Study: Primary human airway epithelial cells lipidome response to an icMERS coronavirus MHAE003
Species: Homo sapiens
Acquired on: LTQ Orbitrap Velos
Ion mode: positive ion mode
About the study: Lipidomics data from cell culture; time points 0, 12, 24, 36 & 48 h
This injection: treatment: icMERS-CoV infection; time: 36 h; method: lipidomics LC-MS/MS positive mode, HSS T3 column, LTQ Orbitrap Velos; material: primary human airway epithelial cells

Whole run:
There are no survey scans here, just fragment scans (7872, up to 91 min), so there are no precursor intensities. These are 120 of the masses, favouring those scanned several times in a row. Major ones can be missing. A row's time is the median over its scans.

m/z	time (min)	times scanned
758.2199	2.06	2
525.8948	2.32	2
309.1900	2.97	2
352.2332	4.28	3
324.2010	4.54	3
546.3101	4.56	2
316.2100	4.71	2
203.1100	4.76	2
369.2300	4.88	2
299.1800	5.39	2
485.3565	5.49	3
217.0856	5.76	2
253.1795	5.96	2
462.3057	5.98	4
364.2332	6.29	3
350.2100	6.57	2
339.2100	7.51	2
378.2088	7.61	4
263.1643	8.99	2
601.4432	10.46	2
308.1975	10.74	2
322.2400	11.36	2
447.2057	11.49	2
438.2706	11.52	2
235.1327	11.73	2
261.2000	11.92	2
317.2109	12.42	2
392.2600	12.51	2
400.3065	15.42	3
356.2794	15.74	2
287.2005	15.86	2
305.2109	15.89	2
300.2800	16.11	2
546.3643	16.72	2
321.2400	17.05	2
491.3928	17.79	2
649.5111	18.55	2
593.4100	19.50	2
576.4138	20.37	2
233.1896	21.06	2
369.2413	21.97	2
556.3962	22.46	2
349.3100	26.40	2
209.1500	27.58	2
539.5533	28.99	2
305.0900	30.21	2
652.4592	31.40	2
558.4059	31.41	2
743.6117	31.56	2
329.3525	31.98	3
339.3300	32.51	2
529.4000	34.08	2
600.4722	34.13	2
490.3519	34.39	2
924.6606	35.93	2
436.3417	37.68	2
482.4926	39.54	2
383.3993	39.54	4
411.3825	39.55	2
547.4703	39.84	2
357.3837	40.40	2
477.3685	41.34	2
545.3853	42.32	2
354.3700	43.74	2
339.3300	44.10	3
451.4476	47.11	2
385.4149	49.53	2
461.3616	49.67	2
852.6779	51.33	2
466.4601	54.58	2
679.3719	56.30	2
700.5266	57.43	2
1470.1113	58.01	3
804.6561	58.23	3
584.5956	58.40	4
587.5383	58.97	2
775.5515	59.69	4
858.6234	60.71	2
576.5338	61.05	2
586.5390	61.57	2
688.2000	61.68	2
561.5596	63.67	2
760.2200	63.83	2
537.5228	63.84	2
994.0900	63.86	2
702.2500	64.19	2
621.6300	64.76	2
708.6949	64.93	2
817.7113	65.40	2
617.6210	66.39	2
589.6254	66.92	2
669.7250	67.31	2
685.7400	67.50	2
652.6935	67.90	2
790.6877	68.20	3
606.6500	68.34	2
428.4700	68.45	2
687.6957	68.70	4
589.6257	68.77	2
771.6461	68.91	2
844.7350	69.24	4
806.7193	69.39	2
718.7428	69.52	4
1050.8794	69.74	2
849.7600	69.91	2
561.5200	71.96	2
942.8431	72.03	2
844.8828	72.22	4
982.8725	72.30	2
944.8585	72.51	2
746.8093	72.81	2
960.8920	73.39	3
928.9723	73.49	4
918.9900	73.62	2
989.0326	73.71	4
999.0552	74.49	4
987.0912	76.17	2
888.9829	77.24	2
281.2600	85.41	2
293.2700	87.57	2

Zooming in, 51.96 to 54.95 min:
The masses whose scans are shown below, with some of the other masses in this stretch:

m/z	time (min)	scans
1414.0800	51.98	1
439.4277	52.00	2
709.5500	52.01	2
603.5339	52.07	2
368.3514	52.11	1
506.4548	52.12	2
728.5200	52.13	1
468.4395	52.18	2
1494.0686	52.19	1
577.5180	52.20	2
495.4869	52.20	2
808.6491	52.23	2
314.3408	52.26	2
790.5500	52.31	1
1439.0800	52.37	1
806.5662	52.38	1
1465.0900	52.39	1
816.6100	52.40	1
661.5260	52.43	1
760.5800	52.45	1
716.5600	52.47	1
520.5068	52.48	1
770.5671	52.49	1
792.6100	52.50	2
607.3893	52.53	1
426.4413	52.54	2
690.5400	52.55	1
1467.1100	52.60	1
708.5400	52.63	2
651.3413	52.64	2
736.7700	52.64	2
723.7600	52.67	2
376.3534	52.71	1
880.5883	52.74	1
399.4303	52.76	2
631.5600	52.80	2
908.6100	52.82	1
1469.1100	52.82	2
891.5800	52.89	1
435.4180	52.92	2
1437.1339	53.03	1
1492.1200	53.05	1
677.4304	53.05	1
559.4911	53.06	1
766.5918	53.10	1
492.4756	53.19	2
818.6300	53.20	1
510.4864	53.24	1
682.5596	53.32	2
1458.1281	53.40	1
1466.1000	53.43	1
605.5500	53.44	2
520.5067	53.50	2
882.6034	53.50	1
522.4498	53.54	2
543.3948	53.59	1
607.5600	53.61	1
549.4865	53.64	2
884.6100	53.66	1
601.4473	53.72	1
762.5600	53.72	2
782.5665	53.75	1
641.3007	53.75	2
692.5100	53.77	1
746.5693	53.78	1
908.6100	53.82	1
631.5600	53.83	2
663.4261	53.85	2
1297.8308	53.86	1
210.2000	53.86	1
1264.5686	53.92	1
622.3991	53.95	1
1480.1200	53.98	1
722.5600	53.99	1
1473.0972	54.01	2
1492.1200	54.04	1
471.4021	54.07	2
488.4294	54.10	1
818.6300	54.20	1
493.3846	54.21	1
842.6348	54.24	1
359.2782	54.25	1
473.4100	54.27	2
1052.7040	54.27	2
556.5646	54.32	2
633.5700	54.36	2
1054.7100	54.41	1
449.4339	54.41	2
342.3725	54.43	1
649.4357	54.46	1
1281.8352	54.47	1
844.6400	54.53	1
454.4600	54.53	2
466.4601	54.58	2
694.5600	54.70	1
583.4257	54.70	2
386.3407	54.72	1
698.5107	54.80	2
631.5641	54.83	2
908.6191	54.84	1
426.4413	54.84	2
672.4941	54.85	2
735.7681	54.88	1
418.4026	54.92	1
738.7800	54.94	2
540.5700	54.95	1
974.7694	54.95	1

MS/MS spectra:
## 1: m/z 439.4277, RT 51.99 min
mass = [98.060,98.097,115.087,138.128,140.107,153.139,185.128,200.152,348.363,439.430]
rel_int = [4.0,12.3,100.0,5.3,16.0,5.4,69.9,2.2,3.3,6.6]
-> Fragments with one fitting formula: 153.139 C9H17N2+, 138.128 C9H16N+, 115.087 C5H11N2O+, 98.097 C6H12N+. Formula candidates: C27H55N2O2+, score 0.28.

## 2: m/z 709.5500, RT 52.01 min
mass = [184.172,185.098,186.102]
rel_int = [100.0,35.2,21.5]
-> Ion formula probably C37H78N2O8P+. Much of the strong signal is not assigned to this ion.

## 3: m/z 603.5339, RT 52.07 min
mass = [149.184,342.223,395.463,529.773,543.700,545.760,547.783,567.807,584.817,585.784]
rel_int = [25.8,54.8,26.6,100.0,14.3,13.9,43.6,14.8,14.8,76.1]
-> The ion is C39H71O4+. A better scan would help confirm this.

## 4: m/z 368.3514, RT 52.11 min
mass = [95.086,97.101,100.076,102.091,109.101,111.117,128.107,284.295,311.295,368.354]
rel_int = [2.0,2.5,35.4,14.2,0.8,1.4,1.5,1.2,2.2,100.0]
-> The ion is C23H46NO2+.
Peaks: 368.354: precursor; 311.295: C20H39O2+ (loss of C3H7N); 128.107: C7H14NO+; 102.091: C5H12NO+; 100.076: C5H10NO+; 97.101: C7H13+; 95.086: C7H11+

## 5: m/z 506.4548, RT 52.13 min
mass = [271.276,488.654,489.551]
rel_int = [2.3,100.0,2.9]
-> The ion is C32H60NO3+. A better scan would help confirm this. Much of the strong signal is not assigned to this ion.

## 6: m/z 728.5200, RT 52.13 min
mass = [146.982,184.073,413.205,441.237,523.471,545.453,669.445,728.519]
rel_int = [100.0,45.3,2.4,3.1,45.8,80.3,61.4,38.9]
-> Likely formula C38H76NO8P ([M+Na]+, ion C38H76NNaO8P+). Likely class: Glycerophospholipids.
Peaks: 728.519: precursor; 669.445: C35H67NaO8P+ (loss of C3H9N); 146.982: C2H5NaO4P+

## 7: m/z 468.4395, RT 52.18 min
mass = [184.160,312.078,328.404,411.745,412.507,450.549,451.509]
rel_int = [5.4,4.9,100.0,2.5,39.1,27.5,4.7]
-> The ion is C29H58NO3+. A better scan would help confirm this.

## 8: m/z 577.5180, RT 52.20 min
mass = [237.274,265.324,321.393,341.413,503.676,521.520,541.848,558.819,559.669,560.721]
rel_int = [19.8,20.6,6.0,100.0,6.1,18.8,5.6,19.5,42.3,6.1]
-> The ion is C37H69O4+. A better scan would help confirm this.

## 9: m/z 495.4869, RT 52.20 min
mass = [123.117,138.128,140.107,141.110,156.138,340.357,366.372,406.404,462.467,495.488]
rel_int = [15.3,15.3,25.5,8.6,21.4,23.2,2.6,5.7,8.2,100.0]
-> Likely formula C31H62N2O2 ([M+H]+, ion C31H63N2O2+).
Peaks: 495.488: precursor; 406.404: C27H52NO+ (loss of C4H11NO); 366.372: C24H48NO+; 340.357: C22H46NO+; 156.138: C9H18NO+; 140.107: C8H14NO+; 138.128: C9H16N+; 123.117: C9H15+
Candidates for C31H62N2O2 [M+H]+, with the chance of each: 22% CCCCCCCCCCCCCCCCCCCCCC(=O)NC1CC(C)(C)N(O)C(C)(C)C1 (in silico); 78% none of these

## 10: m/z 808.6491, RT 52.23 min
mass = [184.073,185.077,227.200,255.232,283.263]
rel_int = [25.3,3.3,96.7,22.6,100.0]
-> [M+NH4]+ of C44H86O11; probably CCCCCCCCCCCCCCCC(=O)OCCOCCOCCOCCOCCOCCOCCOCCOC(=O)CCCCCCCCCCC or a near isomer.
Peaks: 283.263: C18H35O2+; 255.232: C16H31O2+; 227.200: C14H27O2+

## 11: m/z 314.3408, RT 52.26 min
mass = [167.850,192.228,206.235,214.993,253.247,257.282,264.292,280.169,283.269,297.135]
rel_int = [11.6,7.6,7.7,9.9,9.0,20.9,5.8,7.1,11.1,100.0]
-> Ion formula probably C20H44NO+. Much of the strong signal is not assigned to this ion.

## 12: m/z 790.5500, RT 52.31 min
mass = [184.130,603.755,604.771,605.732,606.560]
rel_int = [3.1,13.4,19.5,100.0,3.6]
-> Ion formula probably C42H79NO10P+. The selected precursor is its M+2 isotope peak.

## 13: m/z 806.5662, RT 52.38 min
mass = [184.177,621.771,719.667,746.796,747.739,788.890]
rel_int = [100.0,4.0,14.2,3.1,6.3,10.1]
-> The ion is C46H81NO8P+. A better scan would help confirm this. Much of the strong signal is not assigned to this ion.

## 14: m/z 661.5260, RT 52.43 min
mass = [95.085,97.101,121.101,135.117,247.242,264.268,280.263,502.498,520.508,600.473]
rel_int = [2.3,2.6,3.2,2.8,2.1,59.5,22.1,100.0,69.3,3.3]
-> Probably PE-Cer 34:1;O2, C36H73N2O6P, as [M+H]+.
Peaks: 520.508: C34H66NO2+; 502.498: C34H64NO+; 280.263: C18H34NO+; 264.268: C18H34N+

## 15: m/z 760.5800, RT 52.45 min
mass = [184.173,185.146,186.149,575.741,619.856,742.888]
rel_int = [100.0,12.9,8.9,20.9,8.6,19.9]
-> Ion formula probably C42H83NO8P+. Much of the strong signal is not assigned to this ion.

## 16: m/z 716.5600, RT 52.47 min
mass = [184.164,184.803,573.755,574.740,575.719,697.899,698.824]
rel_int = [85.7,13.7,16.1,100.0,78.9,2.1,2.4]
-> Ion formula probably C40H79NO7P+. A better scan would help confirm this. Much of the strong signal is not assigned to this ion.

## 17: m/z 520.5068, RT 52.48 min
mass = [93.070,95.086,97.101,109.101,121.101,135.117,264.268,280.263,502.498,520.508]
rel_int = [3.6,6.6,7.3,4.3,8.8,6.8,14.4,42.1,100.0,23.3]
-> The ion is C34H66NO2+.
Peaks: 520.508: precursor; 502.498: C34H64NO+ (loss of H2O); 280.263: C18H34NO+; 264.268: C18H34N+; 135.117: C10H15+; 121.101: C9H13+; 109.101: C8H13+; 97.101: C7H13+; 95.086: C7H11+

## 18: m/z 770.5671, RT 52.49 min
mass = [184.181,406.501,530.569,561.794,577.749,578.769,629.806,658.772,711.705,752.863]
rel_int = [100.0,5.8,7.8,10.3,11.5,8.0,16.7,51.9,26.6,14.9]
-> Ion formula probably C43H81NO8P+.

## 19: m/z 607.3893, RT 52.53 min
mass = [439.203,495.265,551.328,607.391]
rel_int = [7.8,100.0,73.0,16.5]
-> Ion formula probably C38H56O4P+.
Peaks: 607.391: precursor; 551.328: C34H48O4P+ (loss of C4H8); 495.265: C30H40O4P+; 439.203: C26H32O4P+
Candidates for C38H55O4P [M+H]+, with the chance of each: 14% CC(C)(C)c1ccc(OP(=O)(Oc2ccc(C(C)(C)C)cc2C(C)(C)C)Oc2ccc(C(C)(C)C)cc2C(C)(C)C)cc1 (in silico); 86% none of these

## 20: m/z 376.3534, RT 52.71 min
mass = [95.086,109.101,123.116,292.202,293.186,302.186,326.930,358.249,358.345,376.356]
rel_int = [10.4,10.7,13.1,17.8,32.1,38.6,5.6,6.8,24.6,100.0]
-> Mass differences fit H2O to 358.345. Fragments with one fitting formula: 123.116 C9H15+, 109.101 C8H13+, 95.086 C7H11+.

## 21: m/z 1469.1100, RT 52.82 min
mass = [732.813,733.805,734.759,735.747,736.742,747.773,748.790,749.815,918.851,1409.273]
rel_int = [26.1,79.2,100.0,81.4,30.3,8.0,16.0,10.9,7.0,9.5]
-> Ion formula probably C80H160NO17P2+. Much of the strong signal is not assigned to this ion.

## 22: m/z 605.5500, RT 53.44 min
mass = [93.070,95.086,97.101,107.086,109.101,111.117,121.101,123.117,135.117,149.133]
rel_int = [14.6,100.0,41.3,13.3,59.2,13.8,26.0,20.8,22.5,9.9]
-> The ion is C39H73O4+.
Peaks: 149.133: C11H17+; 135.117: C10H15+; 123.117: C9H15+; 121.101: C9H13+; 111.117: C8H15+; 109.101: C8H13+; 107.086: C8H11+; 97.101: C7H13+; 95.086: C7H11+; 93.070: C7H9+

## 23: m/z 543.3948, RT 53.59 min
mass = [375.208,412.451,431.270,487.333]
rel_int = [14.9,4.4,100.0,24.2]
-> Mass differences fit C4H8 to 487.333. Formula candidates: C34H56O3P+, score 0.85; C36H51N2O2+, score 0.13. If right, neutral C34H55O3P, [M+H]+. If C34H56O3P+: peaks explained: 487.333 C30H48O3P+, 431.270 C26H40O3P+, 375.208 C22H32O3P+.

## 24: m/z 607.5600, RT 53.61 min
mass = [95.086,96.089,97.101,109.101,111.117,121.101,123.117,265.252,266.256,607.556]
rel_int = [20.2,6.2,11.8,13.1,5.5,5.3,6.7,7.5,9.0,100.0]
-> Fragments with one fitting formula: 123.117 C9H15+, 121.101 C9H13+, 111.117 C8H15+, 109.101 C8H13+, 97.101 C7H13+, 95.086 C7H11+.

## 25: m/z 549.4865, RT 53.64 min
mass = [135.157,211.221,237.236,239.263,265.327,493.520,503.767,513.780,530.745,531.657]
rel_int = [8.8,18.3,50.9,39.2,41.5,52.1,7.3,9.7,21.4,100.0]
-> The ion is C35H65O4+. A better scan would help confirm this.

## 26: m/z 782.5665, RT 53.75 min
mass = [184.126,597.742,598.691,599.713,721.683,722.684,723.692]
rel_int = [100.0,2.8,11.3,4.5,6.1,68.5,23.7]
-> Ion formula probably C44H81NO8P+. A better scan would help confirm this. Much of the strong signal is not assigned to this ion.

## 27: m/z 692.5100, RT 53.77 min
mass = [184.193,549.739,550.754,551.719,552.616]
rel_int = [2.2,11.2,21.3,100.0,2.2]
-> Ion formula probably C40H70NO8+. A better scan would help confirm this. Much of the strong signal is not assigned to this ion.

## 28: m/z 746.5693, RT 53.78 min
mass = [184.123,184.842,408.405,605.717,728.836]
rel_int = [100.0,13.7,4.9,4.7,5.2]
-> Ion formula probably C41H81NO8P+. A better scan would help confirm this.
Peaks: 184.123: C14H16+•
Candidates for C41H80NO8P [M+H]+, with the chance of each: 8% CCCCCCCCCCCCCCCCCC(=O)NCCOP(=O)(O)OCC(COC=CCCCCCCCCCCC(C)C)OC(=O)CC; 4% CCCCCCCCCCCCCCC=COCC(COP(=O)(O)OCCNC(=O)CCCCCCCCCCCCCCCCC)OC(C)=O; 3% CCCCCCC=CCCCCCCCCCC(=O)OCC(O)COP(=O)(O)OCCNC(=O)CCCCCCCCCCCCCCCCC; 3% LPE-N (FA)36:1|LPE-N (FA 18:0)18:1, CCCCCCCCC=CCCCCCCCC(=O)OCC(O)COP(=O)(O)OCCNC(=O)CCCCCCCCCCCCCCCCC; 3% CCCCCCCCCCCC=CCCCCC(=O)OCC(O)COP(=O)(O)OCCNC(=O)CCCCCCCCCCCCCCCCC; 79% none of these

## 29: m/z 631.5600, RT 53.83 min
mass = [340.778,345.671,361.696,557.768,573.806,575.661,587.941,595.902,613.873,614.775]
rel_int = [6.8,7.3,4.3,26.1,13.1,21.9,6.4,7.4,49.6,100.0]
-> The ion is C41H75O4+. A better scan would help confirm this.

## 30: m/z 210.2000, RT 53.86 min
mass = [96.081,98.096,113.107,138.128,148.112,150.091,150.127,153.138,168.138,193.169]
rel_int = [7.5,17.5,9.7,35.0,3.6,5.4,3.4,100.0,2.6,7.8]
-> No confident match or formula.

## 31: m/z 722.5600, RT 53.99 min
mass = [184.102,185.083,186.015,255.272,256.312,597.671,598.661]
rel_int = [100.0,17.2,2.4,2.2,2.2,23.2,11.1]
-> Formula candidates: C39H82NO6P2+, score 0.13.

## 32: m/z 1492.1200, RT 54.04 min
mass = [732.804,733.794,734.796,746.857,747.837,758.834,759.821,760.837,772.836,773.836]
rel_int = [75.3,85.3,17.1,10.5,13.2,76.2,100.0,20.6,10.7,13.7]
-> Ion formula probably C82H161N2O16P2+. This ion alone may not settle the call. Much of the strong signal is not assigned to this ion.

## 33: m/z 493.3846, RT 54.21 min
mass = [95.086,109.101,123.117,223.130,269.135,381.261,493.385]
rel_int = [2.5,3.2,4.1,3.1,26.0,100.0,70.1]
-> Likely formula C28H54O5 ([M+Na]+, ion C28H54NaO5+).
Peaks: 493.385: precursor; 381.261: C20H38NaO5+; 269.135: C12H22NaO5+; 123.117: C9H15+
Candidates for C28H54O5 [M+Na]+, with the chance of each: 5% dioctyl 2-(8-hydroxyoctyl)-2-methylpropanedioate, CCCCCCCCOC(=O)C(C)(CCCCCCCCO)C(=O)OCCCCCCCC; 5% 2-ethylhexyl 6-[6-(2-ethylhexoxy)-6-oxohexoxy]hexanoate, CCCCC(CC)COC(=O)CCCCCOCCCCCC(=O)OCC(CC)CCCC; 90% none of these

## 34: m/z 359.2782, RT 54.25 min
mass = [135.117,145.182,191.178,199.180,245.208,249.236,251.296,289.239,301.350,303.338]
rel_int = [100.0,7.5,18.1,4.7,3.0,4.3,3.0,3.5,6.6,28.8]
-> Fragments with one fitting formula: 135.117 C10H15+. Formula candidates: C20H39O5+, score 0.20.

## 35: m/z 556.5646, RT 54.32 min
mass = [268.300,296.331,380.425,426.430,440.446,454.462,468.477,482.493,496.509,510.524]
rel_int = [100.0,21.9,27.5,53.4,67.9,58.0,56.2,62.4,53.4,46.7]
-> Likely formula C35H73NO3 ([M+H]+, ion C35H74NO3+).
Peaks: 510.524: C33H68NO2+ (loss of C2H6O); 496.509: C32H66NO2+ (loss of C3H8O); 482.493: C31H64NO2+ (loss of C4H10O); 468.477: C30H62NO2+ (loss of C5H12O); 454.462: C29H60NO2+; 440.446: C28H58NO2+; 426.430: C27H56NO2+; 380.425: C26H54N+; 296.331: C20H42N+; 268.300: C18H38N+

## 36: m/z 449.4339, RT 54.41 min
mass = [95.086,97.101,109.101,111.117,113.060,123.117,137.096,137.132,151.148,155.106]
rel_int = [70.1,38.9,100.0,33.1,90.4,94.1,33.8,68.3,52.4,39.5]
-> The ion is best explained as C30H57O2+.
Peaks: 155.106: C9H15O2+; 151.148: C11H19+; 137.132: C10H17+; 137.096: C9H13O+; 123.117: C9H15+; 113.060: C6H9O2+; 111.117: C8H15+; 109.101: C8H13+; 97.101: C7H13+; 95.086: C7H11+

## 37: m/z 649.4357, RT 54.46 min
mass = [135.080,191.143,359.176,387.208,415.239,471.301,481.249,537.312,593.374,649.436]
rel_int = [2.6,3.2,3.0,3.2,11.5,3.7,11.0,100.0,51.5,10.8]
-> Likely formula C41H61O4P ([M+H]+, ion C41H62O4P+).
Peaks: 649.436: precursor; 593.374: C37H54O4P+ (loss of C4H8); 537.312: C33H46O4P+; 481.249: C29H38O4P+; 415.239: C25H36O3P+

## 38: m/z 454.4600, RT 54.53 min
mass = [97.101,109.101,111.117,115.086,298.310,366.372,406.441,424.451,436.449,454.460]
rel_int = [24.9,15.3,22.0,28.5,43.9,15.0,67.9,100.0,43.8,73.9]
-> Likely formula C29H59NO2 ([M+H]+, ion C29H60NO2+).
Peaks: 454.460: precursor; 436.449: C29H58NO+ (loss of H2O); 424.451: C28H58NO+ (loss of CH2O); 406.441: C28H56N+ (loss of CH4O2); 366.372: C24H48NO+ (loss of C5H12O); 298.310: C19H40NO+; 111.117: C8H15+; 109.101: C8H13+; 97.101: C7H13+

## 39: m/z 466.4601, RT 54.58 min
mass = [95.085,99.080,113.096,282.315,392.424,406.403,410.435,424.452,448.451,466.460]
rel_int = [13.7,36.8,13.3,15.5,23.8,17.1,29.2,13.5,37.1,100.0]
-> Precursor ion composition C30H60NO2+; no structure assigned.
Peaks: 466.460: precursor; 448.451: C30H58NO+ (loss of H2O); 424.452: C28H58NO+ (loss of C2H2O); 410.435: C27H56NO+ (loss of C3H4O); 406.403: C27H52NO+ (loss of C3H8O); 392.424: C27H54N+ (loss of C3H6O2); 282.315: C19H40N+; 113.096: C7H13O+; 99.080: C6H11O+; 95.085: C7H11+

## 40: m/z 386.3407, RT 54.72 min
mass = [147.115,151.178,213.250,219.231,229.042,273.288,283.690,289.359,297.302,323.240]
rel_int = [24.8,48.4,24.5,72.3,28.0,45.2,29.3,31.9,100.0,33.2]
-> Ion formula probably C26H44NO+. Much of the strong signal is not assigned to this ion.

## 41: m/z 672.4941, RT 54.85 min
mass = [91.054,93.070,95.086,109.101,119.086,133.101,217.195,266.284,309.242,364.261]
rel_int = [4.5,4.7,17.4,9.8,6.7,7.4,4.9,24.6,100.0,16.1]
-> The ion is C37H71NO7P+.
Peaks: 309.242: C19H33O3+; 266.284: C18H36N+; 217.195: C16H25+; 133.101: C10H13+; 119.086: C9H11+; 109.101: C8H13+; 95.086: C7H11+; 93.070: C7H9+; 91.054: C7H7+

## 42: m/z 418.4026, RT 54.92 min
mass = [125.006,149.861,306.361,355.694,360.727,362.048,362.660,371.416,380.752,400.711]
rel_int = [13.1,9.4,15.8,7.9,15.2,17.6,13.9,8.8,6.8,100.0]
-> Ion formula probably C28H52NO+. This ion alone may not settle the call. Much of the strong signal is not assigned to this ion.

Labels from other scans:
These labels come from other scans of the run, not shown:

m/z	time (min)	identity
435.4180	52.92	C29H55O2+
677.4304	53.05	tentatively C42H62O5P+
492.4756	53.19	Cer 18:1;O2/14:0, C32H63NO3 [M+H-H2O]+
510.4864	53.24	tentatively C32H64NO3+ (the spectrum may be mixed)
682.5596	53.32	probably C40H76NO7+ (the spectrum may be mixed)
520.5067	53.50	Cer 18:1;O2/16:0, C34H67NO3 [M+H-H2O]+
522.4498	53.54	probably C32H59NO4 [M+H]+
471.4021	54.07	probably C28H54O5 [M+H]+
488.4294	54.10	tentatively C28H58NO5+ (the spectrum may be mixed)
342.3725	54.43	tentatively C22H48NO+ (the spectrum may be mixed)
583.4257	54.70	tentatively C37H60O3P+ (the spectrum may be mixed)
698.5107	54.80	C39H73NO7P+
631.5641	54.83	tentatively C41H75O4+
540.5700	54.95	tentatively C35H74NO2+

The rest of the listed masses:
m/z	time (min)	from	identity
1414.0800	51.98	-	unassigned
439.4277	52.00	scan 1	unassigned
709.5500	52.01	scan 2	tentatively C37H78N2O8P+ (the spectrum may be mixed)
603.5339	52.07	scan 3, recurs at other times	probably C39H71O4+ (perhaps background, or a peak's tail)
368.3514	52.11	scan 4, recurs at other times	C23H46NO2+ (perhaps background, or a peak's tail)
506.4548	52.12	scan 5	probably C32H60NO3+ (the spectrum may be mixed)
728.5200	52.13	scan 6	probably C38H76NO8P [M+Na]+
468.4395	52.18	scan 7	probably C29H58NO3+
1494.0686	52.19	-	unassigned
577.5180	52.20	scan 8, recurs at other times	probably C37H69O4+ (perhaps background, or a peak's tail)
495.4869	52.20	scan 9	probably C31H62N2O2 [M+H]+
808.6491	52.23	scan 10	likely CCCCCCCCCCCCCCCC(=O)OCCOCCOCCOCCOCCOCCOCCOCCOC(=O)CCCCCCCCCCC or an isomer, C44H86O11 [M+NH4]+, usually a lab contaminant
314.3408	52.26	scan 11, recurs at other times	tentatively C20H44NO+ (the spectrum may be mixed) (perhaps background, or a peak's tail)
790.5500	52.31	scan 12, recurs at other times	perhaps an isotope peak of C42H79NO10P+ (perhaps background, or a peak's tail)
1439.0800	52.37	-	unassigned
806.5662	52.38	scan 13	probably C46H81NO8P+ (the spectrum may be mixed)
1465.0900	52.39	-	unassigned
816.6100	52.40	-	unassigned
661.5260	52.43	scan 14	likely PE-Cer 34:1;O2, C36H73N2O6P [M+H]+
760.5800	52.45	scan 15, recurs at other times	tentatively C42H83NO8P+ (the spectrum may be mixed) (perhaps background, or a peak's tail)
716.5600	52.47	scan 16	tentatively C40H79NO7P+ (the spectrum may be mixed)
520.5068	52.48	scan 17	C34H66NO2+
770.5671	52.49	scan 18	tentatively C43H81NO8P+
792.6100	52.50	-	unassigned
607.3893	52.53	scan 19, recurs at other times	tentatively C38H56O4P+ (perhaps background, or a peak's tail)
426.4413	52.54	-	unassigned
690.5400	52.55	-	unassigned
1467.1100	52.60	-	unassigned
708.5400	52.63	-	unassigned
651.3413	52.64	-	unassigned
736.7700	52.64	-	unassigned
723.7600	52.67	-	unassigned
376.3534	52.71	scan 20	unassigned
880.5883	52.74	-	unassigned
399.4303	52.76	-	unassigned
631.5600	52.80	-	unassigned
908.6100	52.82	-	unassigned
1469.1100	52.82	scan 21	tentatively C80H160NO17P2+ (the spectrum may be mixed)
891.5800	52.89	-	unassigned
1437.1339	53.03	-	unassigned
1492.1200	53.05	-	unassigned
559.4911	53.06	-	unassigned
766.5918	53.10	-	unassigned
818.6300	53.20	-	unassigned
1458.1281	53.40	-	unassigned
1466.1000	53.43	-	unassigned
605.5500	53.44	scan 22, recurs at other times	C39H73O4+ (perhaps background, or a peak's tail)
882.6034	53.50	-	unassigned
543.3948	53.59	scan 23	unassigned
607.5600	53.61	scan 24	unassigned
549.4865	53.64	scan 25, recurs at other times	probably C35H65O4+ (perhaps background, or a peak's tail)
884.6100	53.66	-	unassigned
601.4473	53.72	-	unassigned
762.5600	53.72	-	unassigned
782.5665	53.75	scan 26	tentatively C44H81NO8P+ (the spectrum may be mixed)
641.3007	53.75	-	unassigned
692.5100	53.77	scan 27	tentatively C40H70NO8+ (the spectrum may be mixed)
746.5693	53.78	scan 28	tentatively C41H81NO8P+
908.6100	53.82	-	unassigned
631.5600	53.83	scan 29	probably C41H75O4+
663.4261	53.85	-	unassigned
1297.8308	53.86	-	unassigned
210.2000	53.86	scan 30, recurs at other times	unassigned (perhaps background, or a peak's tail)
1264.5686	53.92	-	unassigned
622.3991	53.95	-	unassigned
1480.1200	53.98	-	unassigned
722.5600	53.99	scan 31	unassigned
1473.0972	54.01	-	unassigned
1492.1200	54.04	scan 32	tentatively C82H161N2O16P2+ (the spectrum may be mixed)
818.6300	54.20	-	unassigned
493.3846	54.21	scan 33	probably C28H54O5 [M+Na]+
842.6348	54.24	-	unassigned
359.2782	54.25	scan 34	unassigned
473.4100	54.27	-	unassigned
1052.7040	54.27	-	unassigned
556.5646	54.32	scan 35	probably C35H73NO3 [M+H]+
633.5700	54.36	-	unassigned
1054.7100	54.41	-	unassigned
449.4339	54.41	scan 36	C30H57O2+
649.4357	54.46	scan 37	probably C41H61O4P [M+H]+
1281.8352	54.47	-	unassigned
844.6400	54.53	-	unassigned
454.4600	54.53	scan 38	probably C29H59NO2 [M+H]+
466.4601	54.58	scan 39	C30H60NO2+
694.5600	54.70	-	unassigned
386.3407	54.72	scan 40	tentatively C26H44NO+ (the spectrum may be mixed)
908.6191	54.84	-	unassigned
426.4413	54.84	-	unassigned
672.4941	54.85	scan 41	C37H71NO7P+
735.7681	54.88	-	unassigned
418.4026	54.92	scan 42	tentatively C28H52NO+ (the spectrum may be mixed)
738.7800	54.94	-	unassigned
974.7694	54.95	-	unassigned